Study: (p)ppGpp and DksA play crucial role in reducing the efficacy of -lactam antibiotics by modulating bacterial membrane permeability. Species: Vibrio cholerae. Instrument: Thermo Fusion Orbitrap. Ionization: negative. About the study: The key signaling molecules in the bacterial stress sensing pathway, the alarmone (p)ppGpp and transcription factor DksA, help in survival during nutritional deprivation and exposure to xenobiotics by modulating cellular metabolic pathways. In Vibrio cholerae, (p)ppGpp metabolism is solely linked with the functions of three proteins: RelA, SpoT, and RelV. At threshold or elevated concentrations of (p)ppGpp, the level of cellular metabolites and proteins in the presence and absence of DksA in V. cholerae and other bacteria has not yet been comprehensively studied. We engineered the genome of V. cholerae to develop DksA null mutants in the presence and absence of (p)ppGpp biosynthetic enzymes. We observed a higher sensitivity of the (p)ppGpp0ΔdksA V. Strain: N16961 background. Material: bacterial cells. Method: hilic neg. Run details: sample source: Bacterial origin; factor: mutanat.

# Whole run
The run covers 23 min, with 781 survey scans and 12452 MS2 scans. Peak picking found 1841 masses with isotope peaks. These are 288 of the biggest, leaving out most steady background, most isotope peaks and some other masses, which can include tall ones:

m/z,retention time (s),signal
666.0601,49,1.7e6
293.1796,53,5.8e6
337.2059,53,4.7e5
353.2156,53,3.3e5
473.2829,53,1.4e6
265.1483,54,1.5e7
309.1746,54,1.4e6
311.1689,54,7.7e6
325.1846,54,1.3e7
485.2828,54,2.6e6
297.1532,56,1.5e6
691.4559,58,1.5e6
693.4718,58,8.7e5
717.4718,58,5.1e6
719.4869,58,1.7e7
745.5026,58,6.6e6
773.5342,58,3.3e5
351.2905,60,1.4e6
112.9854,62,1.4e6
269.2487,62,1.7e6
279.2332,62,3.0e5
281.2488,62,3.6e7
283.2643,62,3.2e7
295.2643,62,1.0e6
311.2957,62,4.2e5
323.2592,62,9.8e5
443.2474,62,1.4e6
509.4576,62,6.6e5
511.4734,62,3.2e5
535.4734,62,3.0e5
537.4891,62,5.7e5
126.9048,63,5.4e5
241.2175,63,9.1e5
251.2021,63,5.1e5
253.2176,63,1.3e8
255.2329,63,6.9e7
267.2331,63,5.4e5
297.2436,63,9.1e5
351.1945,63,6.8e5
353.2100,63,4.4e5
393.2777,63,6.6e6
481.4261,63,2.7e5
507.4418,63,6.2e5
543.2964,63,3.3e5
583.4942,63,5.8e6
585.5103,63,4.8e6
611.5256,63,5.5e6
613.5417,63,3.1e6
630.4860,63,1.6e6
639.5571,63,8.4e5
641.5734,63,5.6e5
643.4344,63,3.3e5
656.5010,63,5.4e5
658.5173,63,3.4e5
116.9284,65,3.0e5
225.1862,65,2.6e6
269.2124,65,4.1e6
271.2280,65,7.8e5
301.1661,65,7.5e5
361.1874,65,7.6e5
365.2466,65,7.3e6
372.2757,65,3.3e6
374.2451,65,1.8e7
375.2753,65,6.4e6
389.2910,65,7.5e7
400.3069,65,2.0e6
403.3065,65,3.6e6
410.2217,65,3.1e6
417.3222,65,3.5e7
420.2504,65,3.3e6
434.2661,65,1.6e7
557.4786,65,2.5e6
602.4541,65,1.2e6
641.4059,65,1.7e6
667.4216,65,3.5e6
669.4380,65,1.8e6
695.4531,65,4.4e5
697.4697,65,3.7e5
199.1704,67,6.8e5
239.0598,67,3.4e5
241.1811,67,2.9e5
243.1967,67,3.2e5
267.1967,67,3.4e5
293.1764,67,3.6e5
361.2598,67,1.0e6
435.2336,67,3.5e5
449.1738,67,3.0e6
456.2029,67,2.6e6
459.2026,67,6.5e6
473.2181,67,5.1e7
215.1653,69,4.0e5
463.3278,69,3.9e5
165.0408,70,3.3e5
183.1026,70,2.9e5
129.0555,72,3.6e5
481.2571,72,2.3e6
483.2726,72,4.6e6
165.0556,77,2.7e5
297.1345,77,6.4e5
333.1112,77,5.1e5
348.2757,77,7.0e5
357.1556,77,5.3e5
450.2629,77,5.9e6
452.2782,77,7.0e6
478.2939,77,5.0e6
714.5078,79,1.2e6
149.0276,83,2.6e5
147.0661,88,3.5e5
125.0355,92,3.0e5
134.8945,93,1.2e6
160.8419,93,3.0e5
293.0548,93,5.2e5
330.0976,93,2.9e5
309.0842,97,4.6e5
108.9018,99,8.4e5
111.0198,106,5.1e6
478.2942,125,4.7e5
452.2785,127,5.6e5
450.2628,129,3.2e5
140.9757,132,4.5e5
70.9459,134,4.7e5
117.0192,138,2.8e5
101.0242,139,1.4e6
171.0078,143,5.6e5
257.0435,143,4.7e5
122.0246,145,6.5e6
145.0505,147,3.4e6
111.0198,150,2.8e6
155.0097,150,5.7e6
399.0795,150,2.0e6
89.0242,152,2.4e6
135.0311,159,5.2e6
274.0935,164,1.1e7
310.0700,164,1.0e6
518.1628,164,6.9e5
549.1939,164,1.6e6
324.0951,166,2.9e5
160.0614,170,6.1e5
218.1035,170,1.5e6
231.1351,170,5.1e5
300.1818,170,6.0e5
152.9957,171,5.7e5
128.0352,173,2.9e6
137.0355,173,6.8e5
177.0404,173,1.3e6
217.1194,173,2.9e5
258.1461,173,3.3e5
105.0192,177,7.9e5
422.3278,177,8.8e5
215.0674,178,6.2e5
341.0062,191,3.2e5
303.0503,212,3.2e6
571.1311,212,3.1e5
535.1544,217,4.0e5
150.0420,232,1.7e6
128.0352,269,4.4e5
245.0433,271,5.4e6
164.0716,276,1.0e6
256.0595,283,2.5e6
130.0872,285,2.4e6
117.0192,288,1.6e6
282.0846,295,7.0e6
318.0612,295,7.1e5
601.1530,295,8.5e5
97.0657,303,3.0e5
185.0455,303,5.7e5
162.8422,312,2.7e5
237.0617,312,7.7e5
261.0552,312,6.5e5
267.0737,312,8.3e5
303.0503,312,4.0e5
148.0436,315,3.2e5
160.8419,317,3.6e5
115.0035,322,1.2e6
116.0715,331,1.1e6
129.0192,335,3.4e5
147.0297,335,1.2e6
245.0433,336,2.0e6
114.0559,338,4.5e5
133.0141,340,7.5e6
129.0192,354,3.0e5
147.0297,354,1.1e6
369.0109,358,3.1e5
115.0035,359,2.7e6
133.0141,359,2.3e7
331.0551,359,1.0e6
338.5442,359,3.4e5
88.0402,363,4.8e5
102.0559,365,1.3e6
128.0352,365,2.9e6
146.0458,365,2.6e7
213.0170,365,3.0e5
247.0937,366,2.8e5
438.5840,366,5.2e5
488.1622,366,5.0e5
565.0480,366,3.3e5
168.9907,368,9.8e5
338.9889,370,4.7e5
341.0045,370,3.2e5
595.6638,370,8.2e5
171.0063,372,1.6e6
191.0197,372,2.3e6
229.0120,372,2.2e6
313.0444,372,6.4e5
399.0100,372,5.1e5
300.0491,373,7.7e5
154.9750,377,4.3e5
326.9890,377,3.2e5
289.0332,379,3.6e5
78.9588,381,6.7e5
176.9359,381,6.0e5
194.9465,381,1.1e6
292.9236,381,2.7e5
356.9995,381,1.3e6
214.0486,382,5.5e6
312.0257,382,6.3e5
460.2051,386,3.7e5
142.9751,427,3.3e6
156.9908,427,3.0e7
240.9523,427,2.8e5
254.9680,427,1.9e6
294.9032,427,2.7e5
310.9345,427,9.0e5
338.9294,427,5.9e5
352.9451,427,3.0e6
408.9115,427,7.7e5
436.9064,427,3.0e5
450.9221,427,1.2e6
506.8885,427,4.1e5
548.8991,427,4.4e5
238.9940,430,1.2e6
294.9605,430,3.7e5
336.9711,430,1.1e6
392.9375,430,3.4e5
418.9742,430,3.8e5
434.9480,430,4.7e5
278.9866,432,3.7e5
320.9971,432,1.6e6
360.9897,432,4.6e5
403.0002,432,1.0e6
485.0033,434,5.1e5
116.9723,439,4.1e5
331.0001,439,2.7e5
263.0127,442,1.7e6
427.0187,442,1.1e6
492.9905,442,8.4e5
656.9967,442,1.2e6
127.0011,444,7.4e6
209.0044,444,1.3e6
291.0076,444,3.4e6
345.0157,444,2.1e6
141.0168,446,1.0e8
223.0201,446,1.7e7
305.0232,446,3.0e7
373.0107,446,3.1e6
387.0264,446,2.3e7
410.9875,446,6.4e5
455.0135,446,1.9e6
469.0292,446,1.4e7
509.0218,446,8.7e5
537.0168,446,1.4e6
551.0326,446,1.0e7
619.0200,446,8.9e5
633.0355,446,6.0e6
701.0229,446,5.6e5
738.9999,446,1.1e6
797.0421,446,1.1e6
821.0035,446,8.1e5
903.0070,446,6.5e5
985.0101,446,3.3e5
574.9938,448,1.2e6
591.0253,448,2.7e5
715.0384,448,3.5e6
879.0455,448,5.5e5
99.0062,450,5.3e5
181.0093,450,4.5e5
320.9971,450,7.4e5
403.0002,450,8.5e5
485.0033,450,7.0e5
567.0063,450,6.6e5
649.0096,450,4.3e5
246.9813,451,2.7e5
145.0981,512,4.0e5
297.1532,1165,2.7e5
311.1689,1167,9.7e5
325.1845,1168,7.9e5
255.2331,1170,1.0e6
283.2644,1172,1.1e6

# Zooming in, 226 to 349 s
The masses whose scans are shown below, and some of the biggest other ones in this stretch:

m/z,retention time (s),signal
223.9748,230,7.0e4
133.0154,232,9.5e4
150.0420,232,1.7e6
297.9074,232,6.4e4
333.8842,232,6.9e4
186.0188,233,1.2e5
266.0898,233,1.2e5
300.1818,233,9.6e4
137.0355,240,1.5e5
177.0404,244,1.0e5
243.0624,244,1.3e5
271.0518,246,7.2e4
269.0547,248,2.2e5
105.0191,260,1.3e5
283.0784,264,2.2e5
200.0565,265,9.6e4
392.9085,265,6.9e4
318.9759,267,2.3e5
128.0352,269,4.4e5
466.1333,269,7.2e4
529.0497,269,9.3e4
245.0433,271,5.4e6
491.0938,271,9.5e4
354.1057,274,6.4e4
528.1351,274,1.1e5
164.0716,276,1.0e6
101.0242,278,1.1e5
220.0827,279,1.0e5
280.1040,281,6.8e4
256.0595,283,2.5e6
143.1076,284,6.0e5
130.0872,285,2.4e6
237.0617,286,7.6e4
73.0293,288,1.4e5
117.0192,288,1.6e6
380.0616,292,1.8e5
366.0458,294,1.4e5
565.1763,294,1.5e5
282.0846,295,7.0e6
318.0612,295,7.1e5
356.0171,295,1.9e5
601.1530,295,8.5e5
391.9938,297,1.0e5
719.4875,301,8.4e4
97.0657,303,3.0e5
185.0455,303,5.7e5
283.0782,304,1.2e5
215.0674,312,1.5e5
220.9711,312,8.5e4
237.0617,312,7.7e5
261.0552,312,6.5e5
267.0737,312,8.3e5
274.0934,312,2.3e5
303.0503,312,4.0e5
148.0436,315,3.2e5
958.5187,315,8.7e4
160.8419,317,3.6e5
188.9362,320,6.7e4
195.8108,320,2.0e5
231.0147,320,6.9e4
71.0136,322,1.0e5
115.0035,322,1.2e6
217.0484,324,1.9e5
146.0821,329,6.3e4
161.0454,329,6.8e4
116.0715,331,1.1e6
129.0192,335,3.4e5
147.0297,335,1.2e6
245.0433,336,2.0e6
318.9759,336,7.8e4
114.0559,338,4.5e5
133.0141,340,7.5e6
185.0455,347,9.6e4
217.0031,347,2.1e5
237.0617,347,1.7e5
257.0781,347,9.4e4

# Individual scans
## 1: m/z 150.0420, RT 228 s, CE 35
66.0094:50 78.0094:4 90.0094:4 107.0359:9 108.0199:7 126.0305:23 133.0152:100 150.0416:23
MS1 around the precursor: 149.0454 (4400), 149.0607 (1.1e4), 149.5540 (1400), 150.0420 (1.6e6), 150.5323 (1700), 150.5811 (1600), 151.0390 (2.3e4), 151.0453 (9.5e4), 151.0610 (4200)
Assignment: Putatively guanine (C5H5N5O, [M-H]-): Nc1nc2nc[nH]c2c(=O)[nH]1. Class: Organoheterocyclic compounds / Imidazopyrimidines.
Peaks:
- 150.0416: C5H4N5O- (precursor)
- 108.0199: C4H2N3O-
- 107.0359: C4H3N4-
- 90.0094: C4N3-
- 78.0094: C3N3-

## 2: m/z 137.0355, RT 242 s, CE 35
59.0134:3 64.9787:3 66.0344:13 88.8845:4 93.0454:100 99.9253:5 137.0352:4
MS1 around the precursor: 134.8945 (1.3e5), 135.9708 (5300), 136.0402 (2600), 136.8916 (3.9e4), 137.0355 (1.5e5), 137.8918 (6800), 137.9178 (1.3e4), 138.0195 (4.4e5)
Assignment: C6H5N2O2-; most likely C6H6N2O2 as [M-H]-. No structure assigned.
Peaks:
- 137.0352: C6H5N2O2- (precursor)
- 93.0454: C5H5N2-
- 66.0344: C4H4N-
Candidates for C6H6N2O2 [M-H]-, with the chance of each:
- Urocanic acid, O=C(O)C=Cc1cnc[nH]1 (0.26)
- 2-aminonicotinic acid, Nc1ncccc1C(=O)O (0.08)
- 6-aminonicotinic acid, Nc1ccc(C(=O)O)cn1 (0.03)
- none of these (0.63)

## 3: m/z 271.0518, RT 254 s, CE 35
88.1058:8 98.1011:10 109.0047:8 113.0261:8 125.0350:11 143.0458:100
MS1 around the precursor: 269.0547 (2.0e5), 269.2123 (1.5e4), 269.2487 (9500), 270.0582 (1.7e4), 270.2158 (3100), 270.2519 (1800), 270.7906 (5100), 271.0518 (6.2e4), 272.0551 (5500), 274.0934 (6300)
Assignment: C8H14ClN2O6-; most likely C8H14N2O6 as [M+Cl]-. No structure assigned. What was isolated is the M+2 isotope of that ion.

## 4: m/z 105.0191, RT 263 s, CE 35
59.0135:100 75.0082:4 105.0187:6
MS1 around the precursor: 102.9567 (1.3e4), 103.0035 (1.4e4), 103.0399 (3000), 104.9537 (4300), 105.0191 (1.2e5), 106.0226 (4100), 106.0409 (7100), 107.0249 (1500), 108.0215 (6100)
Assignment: Ion formula C3H5O4-; adduct and structure open.
Peaks:
- 105.0187: C3H5O4- (precursor)
- 75.0082: C2H3O3-
- 59.0135: C2H3O2-

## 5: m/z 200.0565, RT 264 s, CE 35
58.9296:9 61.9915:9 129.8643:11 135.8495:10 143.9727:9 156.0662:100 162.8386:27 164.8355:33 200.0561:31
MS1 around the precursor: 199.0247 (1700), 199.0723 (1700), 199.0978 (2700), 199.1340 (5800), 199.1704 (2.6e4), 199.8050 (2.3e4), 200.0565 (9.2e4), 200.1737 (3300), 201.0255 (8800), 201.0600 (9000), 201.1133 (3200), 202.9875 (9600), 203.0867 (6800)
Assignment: Ion formula probably C8H10NO5-. A better scan would help confirm this.
Peaks:
- 200.0561: C8H10NO5- (precursor)
- 156.0662: C7H10NO3-

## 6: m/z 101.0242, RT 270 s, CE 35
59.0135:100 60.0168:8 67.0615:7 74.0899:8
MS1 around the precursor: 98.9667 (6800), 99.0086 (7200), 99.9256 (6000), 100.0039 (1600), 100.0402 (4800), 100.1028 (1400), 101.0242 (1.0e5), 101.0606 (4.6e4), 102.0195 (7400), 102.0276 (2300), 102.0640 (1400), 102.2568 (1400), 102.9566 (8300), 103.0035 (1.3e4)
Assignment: Ion formula C4H5O3-; adduct and structure open.
Peaks:
- 59.0135: C2H3O2-

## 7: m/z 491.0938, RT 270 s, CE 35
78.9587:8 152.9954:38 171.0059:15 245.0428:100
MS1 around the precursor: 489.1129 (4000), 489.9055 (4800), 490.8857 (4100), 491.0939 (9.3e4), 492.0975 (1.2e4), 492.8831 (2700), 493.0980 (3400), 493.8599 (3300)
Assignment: Ion formula probably C12H29O16P2-.
Peaks:
- 245.0428: C6H14O8P-
- 171.0059: C3H8O6P-
- 152.9954: C3H6O5P-
- 78.9587: O3P-

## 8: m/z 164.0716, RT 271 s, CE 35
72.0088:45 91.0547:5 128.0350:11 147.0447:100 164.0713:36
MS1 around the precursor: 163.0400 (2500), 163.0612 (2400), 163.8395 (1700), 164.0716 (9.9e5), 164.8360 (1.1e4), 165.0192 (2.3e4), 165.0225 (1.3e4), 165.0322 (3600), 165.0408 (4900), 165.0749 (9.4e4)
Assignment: C9H11NO2, seen as [M-H]-; assigned to Phenylalanine, NC(Cc1ccccc1)C(=O)O. Class: Carboxylic acids and derivatives.
Peaks:
- 164.0713: C9H10NO2- (precursor)
- 147.0447: C9H7O2-
- 91.0547: C7H7- from *Cc1ccccc1
- 72.0088: C2H2NO2-
Candidates for C9H11NO2 [M-H]-, with the chance of each:
- Phenylalanine, NC(Cc1ccccc1)C(=O)O (0.97)
- none of these (0.03)

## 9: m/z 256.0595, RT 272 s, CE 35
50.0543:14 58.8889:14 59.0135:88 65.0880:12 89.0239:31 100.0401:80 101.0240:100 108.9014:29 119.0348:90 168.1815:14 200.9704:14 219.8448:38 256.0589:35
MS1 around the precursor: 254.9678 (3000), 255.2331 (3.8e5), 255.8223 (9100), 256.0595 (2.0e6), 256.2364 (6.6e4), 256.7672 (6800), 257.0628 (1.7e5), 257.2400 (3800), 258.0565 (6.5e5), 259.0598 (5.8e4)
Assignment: C8H15ClNO6-; most likely C8H15NO6 as [M+Cl]-. No structure assigned. Class: Organooxygen compounds.
Peaks:
- 256.0589: C8H15ClNO6- (precursor)
- 119.0348: C4H7O4-
- 101.0240: C4H5O3-
- 100.0401: C4H6NO2-
- 89.0239: C3H5O3-
- 59.0135: C2H3O2-

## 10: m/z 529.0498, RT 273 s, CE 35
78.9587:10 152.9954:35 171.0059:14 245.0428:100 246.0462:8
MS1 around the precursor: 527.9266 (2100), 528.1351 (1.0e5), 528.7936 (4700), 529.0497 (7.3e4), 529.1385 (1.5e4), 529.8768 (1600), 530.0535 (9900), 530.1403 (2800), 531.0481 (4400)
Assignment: Formula candidates: C19H18N2O14P- 0.19.

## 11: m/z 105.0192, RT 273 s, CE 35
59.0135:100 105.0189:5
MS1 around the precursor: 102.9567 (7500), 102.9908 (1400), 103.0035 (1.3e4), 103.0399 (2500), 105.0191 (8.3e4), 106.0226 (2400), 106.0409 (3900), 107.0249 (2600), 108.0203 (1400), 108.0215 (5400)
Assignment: Ion formula C3H5O4-; adduct and structure open.
Peaks:
- 105.0189: C3H5O4- (precursor)
- 59.0135: C2H3O2-

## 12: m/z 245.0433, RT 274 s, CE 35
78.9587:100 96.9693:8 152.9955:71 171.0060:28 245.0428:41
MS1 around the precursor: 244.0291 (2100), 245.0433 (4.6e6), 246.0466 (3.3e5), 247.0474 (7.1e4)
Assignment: Ion formula C6H14O8P-; adduct and structure open.
Peaks:
- 245.0428: C6H14O8P- (precursor)
- 171.0060: C3H8O6P-
- 152.9955: C3H6O5P-
- 96.9693: H2O4P-
- 78.9587: O3P-

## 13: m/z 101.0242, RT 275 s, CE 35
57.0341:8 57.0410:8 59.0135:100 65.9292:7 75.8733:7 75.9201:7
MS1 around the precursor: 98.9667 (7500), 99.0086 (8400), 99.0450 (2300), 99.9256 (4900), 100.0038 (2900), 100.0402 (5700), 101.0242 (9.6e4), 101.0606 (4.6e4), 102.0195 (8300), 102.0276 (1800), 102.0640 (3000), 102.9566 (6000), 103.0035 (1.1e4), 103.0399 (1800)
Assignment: Ion formula C4H5O3-; adduct and structure open.
Peaks:
- 59.0135: C2H3O2-
- 57.0341: C3H5O-

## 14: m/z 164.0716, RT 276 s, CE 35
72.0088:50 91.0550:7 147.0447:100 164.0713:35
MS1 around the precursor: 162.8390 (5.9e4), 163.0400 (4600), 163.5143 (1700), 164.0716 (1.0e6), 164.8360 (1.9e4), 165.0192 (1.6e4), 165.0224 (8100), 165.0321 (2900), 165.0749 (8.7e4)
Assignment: C9H11NO2, seen as [M-H]-; assigned to Phenylalanine, NC(Cc1ccccc1)C(=O)O. Class: Carboxylic acids and derivatives.
Peaks:
- 164.0713: C9H10NO2- (precursor)
- 147.0447: C9H7O2-
- 91.0550: C7H7- from *Cc1ccccc1
- 72.0088: C2H2NO2-
Candidates for C9H11NO2 [M-H]-, with the chance of each:
- Phenylalanine, NC(Cc1ccccc1)C(=O)O (0.97)
- none of these (0.03)

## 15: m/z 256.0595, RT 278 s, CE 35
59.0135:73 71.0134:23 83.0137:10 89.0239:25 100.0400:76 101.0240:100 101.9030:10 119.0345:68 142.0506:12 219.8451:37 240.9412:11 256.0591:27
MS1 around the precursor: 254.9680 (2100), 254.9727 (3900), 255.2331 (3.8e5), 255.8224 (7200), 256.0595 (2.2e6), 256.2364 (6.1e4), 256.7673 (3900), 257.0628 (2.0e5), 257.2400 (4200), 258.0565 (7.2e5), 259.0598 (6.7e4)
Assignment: C8H15ClNO6-; most likely C8H15NO6 as [M+Cl]-. No structure assigned. Class: Organooxygen compounds.
Peaks:
- 256.0591: C8H15ClNO6- (precursor)
- 142.0506: C6H8NO3-
- 119.0345: C4H7O4-
- 101.0240: C4H5O3-
- 100.0400: C4H6NO2-
- 89.0239: C3H5O3-
- 83.0137: C4H3O2-
- 71.0134: C3H3O2-
- 59.0135: C2H3O2-

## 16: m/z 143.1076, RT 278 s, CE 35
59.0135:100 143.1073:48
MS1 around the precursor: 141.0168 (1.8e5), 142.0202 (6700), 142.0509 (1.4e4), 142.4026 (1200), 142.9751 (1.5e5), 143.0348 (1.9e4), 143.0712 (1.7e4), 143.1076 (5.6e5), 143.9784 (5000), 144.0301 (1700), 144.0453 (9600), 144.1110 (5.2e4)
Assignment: C8H15O2-; most likely C8H16O2 as [M-H]-. No structure assigned.
Peaks:
- 143.1073: C8H15O2- (precursor)
- 59.0135: C2H3O2-
Candidates for C8H16O2 [M-H]-, with the chance of each:
- Hexyl acetate, CCCCCCOC(C)=O (0.25)
- none of these (0.75)

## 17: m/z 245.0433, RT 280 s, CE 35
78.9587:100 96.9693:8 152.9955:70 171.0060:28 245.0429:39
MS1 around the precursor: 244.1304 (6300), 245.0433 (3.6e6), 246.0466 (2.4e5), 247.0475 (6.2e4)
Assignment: Ion formula C6H14O8P-; adduct and structure open.
Peaks:
- 245.0429: C6H14O8P- (precursor)
- 171.0060: C3H8O6P-
- 152.9955: C3H6O5P-
- 96.9693: H2O4P-
- 78.9587: O3P-

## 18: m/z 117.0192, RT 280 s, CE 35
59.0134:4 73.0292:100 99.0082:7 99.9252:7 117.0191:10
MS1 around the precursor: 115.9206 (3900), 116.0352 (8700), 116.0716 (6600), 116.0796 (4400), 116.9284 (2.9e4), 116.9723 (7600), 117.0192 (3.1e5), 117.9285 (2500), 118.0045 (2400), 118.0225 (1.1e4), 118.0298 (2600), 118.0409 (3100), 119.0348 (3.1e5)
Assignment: C4H5O4-; most likely C4H6O4 as [M-H]-. No structure assigned.
Peaks:
- 117.0191: C4H5O4- (precursor)
- 99.0082: C4H3O3-
- 73.0292: C3H5O2-
Candidates for C4H6O4 [M-H]-, with the chance of each:
- Succinic acid, O=C(O)CCC(=O)O (0.22)
- CC(O)C(=O)C(=O)O (0.03)
- none of these (0.75)

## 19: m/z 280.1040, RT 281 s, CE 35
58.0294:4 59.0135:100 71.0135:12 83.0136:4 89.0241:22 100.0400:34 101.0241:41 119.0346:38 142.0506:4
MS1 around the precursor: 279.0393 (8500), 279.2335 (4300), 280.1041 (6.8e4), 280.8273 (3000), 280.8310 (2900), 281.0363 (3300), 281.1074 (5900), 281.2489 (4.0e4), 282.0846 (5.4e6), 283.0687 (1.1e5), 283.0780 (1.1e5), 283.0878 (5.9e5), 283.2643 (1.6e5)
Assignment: C10H18NO8-; most likely C10H19NO8 as [M-H]-. No structure assigned.
Peaks:
- 142.0506: C6H8NO3-
- 119.0346: C4H7O4-
- 101.0241: C4H5O3-
- 100.0400: C4H6NO2-
- 89.0241: C3H5O3-
- 83.0136: C4H3O2-
- 71.0135: C3H3O2-
- 59.0135: C2H3O2-
- 58.0294: C2H4NO-
Candidates, with the chance of each:
- N-(3,4,5,6,7,8-hexahydroxy-1-oxooctan-2-yl)acetamide, CC(=O)NC(C=O)C(O)C(O)C(O)C(O)C(O)CO as [M-H]- (0.28)
- N-Acetyl-D-Mannosamine, CC(=O)NC(C=O)C(O)C(O)C(O)CO as [M+CH3COO]- (0.09)
- O=CC(NC(=O)CC(O)CO)C(O)C(O)C(O)CO as [M-H]- (in silico) (0.04)
- none of these (0.59)

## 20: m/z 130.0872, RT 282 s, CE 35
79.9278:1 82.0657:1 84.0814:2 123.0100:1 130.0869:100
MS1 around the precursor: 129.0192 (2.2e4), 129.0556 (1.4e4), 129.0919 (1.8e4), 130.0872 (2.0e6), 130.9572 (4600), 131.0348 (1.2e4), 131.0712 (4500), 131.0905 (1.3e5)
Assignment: Ion formula C6H12NO2-; adduct and structure open. Class: Carboxylic acids and derivatives.
Peaks:
- 130.0869: C6H12NO2- (precursor)
- 84.0814: C5H10N-
- 82.0657: C5H8N-

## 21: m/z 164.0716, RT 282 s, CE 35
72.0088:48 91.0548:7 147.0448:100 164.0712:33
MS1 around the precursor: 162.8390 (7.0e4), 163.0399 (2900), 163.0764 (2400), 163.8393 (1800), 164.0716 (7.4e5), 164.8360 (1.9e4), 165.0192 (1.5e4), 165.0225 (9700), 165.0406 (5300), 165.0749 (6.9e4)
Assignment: C9H11NO2, seen as [M-H]-; assigned to Phenylalanine, NC(Cc1ccccc1)C(=O)O. Class: Carboxylic acids and derivatives.
Peaks:
- 164.0712: C9H10NO2- (precursor)
- 147.0448: C9H7O2-
- 91.0548: C7H7- from *Cc1ccccc1
- 72.0088: C2H2NO2-
Candidates for C9H11NO2 [M-H]-, with the chance of each:
- Phenylalanine, NC(Cc1ccccc1)C(=O)O (0.97)
- none of these (0.03)

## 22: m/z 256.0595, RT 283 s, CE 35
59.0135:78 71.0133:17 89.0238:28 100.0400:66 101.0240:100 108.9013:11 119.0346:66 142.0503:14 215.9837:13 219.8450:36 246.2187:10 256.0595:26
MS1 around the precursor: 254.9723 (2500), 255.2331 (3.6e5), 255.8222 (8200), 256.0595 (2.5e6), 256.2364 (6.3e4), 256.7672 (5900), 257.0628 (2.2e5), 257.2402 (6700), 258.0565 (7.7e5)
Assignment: C8H15ClNO6-; most likely C8H15NO6 as [M+Cl]-. No structure assigned. Class: Organooxygen compounds.
Peaks:
- 256.0595: C8H15ClNO6- (precursor)
- 142.0503: C6H8NO3-
- 119.0346: C4H7O4-
- 101.0240: C4H5O3-
- 100.0400: C4H6NO2-
- 89.0238: C3H5O3-
- 71.0133: C3H3O2-
- 59.0135: C2H3O2-

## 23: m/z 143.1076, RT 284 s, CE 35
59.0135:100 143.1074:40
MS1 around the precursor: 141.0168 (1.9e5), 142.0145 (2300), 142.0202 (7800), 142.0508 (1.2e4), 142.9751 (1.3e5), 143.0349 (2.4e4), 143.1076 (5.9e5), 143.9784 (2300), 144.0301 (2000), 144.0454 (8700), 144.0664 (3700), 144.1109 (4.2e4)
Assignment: C8H15O2-; most likely C8H16O2 as [M-H]-. No structure assigned.
Peaks:
- 143.1074: C8H15O2- (precursor)
- 59.0135: C2H3O2-
Candidates for C8H16O2 [M-H]-, with the chance of each:
- Hexyl acetate, CCCCCCOC(C)=O (0.25)
- none of these (0.75)

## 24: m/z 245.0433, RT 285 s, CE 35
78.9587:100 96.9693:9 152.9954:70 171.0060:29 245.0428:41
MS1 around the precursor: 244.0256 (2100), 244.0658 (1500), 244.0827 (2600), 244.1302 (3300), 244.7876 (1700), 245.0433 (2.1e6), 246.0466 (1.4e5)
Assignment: Ion formula C6H14O8P-; adduct and structure open.
Peaks:
- 245.0428: C6H14O8P- (precursor)
- 171.0060: C3H8O6P-
- 152.9954: C3H6O5P-
- 96.9693: H2O4P-
- 78.9587: O3P-

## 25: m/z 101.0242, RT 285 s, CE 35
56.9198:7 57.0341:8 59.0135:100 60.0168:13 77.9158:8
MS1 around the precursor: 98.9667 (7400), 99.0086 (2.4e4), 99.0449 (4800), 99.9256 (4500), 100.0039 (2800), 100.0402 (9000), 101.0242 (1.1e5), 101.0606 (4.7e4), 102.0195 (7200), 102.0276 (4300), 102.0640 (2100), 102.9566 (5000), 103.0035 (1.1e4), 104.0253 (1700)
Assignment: Ion formula C4H5O3-; adduct and structure open. May be an in-source fragment.
Peaks:
- 59.0135: C2H3O2-
- 57.0341: C3H5O-

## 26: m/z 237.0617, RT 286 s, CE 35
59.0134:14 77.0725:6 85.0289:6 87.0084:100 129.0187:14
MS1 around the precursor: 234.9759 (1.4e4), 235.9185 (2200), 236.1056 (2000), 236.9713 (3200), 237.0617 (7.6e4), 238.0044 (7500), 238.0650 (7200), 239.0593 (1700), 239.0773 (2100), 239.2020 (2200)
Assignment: Ion formula C8H13O8-; adduct and structure open.
Peaks:
- 129.0187: C5H5O4-
- 87.0084: C3H3O3-
- 85.0289: C4H5O2-
- 59.0134: C2H3O2-
Candidates for C8H14O8 [M-H]-, with the chance of each:
- 3-Deoxy-manno-oct-2-ulosonic acid, O=C(O)C1(O)CC(O)C(O)C(C(O)CO)O1 (0.31)
- O=C(O)C(=O)CC(O)C(O)C(O)C(O)CO (0.25)
- none of these (0.44)

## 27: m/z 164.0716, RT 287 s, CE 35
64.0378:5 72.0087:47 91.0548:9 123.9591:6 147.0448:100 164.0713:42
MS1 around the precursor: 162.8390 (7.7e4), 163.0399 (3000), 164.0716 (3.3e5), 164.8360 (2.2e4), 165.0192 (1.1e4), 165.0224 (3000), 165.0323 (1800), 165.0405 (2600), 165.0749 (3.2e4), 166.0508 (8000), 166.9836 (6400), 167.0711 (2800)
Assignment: C9H11NO2, seen as [M-H]-; assigned to Phenylalanine, NC(Cc1ccccc1)C(=O)O. Class: Carboxylic acids and derivatives.
Peaks:
- 164.0713: C9H10NO2- (precursor)
- 147.0448: C9H7O2-
- 91.0548: C7H7- from *Cc1ccccc1
- 72.0087: C2H2NO2-
Candidates for C9H11NO2 [M-H]-, with the chance of each:
- Phenylalanine, NC(Cc1ccccc1)C(=O)O (0.97)
- none of these (0.03)

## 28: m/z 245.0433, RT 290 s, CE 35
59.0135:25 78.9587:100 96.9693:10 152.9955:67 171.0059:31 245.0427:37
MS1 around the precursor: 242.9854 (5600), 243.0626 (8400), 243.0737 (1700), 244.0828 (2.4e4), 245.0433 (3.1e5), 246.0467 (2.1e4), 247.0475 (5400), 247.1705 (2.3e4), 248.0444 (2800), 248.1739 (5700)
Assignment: Ion formula C6H14O8P-; adduct and structure open.
Peaks:
- 245.0427: C6H14O8P- (precursor)
- 171.0059: C3H8O6P-
- 152.9955: C3H6O5P-
- 96.9693: H2O4P-
- 78.9587: O3P-
- 59.0135: C2H3O2-

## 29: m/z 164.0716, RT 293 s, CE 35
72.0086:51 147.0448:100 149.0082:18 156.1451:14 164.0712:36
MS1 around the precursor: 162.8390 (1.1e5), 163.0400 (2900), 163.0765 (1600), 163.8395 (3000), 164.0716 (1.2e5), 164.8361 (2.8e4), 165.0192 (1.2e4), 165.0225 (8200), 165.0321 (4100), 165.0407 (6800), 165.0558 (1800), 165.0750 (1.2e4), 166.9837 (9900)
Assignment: C9H10NO2-; most likely C9H11NO2 as [M-H]-. No structure assigned.
Peaks:
- 164.0712: C9H10NO2- (precursor)
- 147.0448: C9H7O2-
- 72.0086: C2H2NO2-
Candidates for C9H11NO2 [M-H]-, with the chance of each:
- Phenylalanine, NC(Cc1ccccc1)C(=O)O (0.32)
- none of these (0.68)

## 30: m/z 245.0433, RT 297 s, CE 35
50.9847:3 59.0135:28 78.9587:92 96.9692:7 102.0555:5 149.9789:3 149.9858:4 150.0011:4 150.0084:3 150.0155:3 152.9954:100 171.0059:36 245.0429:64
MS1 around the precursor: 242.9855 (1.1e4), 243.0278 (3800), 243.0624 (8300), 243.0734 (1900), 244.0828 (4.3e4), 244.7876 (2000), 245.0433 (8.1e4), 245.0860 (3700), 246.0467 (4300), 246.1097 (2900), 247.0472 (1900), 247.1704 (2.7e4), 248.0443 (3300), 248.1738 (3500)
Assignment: Ion formula C6H14O8P-; adduct and structure open.
Peaks:
- 245.0429: C6H14O8P- (precursor)
- 171.0059: C3H8O6P-
- 152.9954: C3H6O5P-
- 96.9692: H2O4P-
- 78.9587: O3P-
- 59.0135: C2H3O2-

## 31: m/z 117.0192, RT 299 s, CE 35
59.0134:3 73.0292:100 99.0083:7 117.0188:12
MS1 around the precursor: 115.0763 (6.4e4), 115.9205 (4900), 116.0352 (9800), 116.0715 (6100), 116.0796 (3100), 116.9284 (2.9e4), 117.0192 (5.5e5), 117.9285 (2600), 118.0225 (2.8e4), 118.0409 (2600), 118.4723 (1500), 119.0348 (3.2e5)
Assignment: Ion formula C4H5O4-; adduct and structure open.
Peaks:
- 117.0188: C4H5O4- (precursor)
- 99.0083: C4H3O3-
- 73.0292: C3H5O2-

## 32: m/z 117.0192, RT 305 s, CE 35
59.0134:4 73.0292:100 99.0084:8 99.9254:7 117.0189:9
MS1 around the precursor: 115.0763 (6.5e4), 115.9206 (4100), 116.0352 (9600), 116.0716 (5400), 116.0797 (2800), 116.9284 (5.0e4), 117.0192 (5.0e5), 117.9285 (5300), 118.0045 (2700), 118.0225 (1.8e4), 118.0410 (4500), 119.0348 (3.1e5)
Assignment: Ion formula C4H5O4-; adduct and structure open.
Peaks:
- 117.0189: C4H5O4- (precursor)
- 99.0084: C4H3O3-
- 73.0292: C3H5O2-
- 59.0134: C2H3O2-

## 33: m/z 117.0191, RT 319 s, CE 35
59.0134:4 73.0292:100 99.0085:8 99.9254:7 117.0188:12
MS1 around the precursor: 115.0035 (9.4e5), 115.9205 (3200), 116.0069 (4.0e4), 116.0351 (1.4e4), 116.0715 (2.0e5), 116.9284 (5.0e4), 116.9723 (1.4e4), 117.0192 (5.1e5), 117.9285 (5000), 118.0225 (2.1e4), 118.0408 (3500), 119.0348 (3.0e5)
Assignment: Ion formula C4H5O4-; adduct and structure open.
Peaks:
- 117.0188: C4H5O4- (precursor)
- 99.0085: C4H3O3-
- 73.0292: C3H5O2-

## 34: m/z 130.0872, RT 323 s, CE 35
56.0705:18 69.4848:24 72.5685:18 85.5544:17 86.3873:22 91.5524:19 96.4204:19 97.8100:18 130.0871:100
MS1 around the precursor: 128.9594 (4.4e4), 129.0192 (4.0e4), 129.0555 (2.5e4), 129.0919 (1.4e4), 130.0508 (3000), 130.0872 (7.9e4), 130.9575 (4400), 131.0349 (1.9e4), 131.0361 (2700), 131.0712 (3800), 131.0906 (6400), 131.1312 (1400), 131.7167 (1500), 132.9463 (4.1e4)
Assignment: Ion formula probably C6H12NO2-. A better scan would help confirm this. Much of the strong signal is not assigned to this ion.

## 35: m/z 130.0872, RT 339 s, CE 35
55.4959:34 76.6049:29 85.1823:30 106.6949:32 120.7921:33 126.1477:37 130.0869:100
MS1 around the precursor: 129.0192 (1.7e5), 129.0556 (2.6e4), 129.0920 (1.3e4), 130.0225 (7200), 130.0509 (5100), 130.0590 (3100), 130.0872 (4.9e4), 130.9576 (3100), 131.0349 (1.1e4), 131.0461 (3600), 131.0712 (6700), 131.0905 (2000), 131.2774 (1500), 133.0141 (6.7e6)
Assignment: Ion formula probably C6H12NO2-. A better scan would help confirm this. Much of the strong signal is not assigned to this ion.

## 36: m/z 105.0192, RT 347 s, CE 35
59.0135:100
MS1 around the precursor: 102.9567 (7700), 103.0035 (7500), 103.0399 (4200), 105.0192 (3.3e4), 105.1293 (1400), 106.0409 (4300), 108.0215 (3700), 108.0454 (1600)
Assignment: Ion formula C3H5O4-; adduct and structure open. A better scan would help confirm this.
Peaks:
- 59.0135: C2H3O2-

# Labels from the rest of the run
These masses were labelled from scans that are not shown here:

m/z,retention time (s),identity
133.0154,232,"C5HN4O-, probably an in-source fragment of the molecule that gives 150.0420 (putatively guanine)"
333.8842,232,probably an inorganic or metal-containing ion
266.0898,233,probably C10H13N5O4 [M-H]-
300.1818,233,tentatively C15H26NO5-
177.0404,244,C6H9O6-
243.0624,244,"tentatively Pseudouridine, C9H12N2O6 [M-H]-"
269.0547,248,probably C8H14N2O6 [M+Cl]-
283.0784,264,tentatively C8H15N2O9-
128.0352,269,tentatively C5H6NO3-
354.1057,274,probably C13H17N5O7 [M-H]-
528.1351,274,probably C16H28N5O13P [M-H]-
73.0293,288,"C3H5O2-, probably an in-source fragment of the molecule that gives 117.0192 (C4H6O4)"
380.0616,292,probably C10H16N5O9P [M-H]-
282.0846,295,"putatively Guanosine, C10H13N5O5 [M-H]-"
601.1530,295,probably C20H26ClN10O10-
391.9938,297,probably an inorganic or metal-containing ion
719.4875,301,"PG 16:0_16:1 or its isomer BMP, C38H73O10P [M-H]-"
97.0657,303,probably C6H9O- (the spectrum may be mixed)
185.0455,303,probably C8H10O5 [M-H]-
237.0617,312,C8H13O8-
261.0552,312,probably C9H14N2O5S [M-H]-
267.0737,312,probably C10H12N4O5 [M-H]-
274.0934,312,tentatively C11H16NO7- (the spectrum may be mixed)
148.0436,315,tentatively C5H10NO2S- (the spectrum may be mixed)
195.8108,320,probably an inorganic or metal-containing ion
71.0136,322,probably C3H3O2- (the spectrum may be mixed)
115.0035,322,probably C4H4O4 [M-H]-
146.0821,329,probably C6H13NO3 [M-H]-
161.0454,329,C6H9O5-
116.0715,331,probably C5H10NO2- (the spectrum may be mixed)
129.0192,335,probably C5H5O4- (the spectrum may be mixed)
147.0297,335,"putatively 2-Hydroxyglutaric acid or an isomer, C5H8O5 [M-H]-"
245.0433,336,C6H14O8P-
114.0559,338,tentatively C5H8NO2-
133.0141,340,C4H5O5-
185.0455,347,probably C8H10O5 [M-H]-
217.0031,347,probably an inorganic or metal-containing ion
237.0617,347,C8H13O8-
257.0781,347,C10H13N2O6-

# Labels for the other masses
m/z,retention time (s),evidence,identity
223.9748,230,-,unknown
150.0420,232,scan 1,"putatively guanine, C5H5N5O [M-H]-"
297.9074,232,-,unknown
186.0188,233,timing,probably [M+Cl]- of the molecule that gives 150.0420 (putatively guanine)
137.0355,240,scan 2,probably C6H6N2O2 [M-H]-
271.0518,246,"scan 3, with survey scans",probably an isotope peak of 269.0547
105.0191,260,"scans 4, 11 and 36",C3H5O4-
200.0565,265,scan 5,tentatively C8H10NO5-
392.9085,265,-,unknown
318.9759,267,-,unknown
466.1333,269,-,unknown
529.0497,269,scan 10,unknown
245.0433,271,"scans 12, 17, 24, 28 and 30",C6H14O8P-
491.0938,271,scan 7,tentatively C12H29O16P2-
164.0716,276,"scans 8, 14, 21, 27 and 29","Phenylalanine, C9H11NO2 [M-H]-"
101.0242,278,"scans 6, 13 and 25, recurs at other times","C4H5O3- (perhaps background, or a peak's tail)"
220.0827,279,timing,probably [M-H]- of the molecule that gives 256.0595 (C8H15NO6)
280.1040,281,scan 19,probably C10H19NO8 [M-H]-
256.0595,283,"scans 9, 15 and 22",probably C8H15NO6 [M+Cl]-
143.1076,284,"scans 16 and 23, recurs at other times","probably C8H16O2 [M-H]- (perhaps background, or a peak's tail)"
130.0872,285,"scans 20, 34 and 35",C6H12NO2-
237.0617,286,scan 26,C8H13O8-
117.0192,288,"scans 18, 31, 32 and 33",probably C4H6O4 [M-H]-
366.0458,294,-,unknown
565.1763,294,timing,probably [2M-H]- of the molecule that gives 282.0846 (putatively Guanosine)
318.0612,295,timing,probably [M+Cl]- of the molecule that gives 282.0846 (putatively Guanosine)
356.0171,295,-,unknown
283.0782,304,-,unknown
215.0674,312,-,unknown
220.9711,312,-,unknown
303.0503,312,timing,probably [M+Cl]- of the molecule that gives 267.0737 (C10H12N4O5)
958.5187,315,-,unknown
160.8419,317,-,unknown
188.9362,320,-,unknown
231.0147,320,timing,probably [2M-H]- of the molecule that gives 115.0035 (C4H4O4)
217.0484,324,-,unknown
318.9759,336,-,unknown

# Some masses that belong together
- At 232 s, 3 masses probably come from one molecule, putatively guanine (C5H5N5O): 150.0420 [M-H]-, 186.0188 [M+Cl]- and 133.0154 fragment.
- At 283 s, 2 masses probably come from one molecule, C8H15NO6: 256.0595 [M+Cl]- and 220.0827 [M-H]-.
- At 288 s, 2 masses probably come from one molecule, C4H6O4: 117.0192 [M-H]- and 73.0293 fragment.
- At 295 s, 3 masses probably come from one molecule, putatively Guanosine (C10H13N5O5): 282.0846 [M-H]-, 318.0612 [M+Cl]- and 565.1763 [2M-H]-.
- At 312 s, 2 masses probably come from one molecule, C10H12N4O5: 267.0737 [M-H]- and 303.0503 [M+Cl]-.
- At 322 s, 2 masses probably come from one molecule, C4H4O4: 115.0035 [M-H]- and 231.0147 [2M-H]-.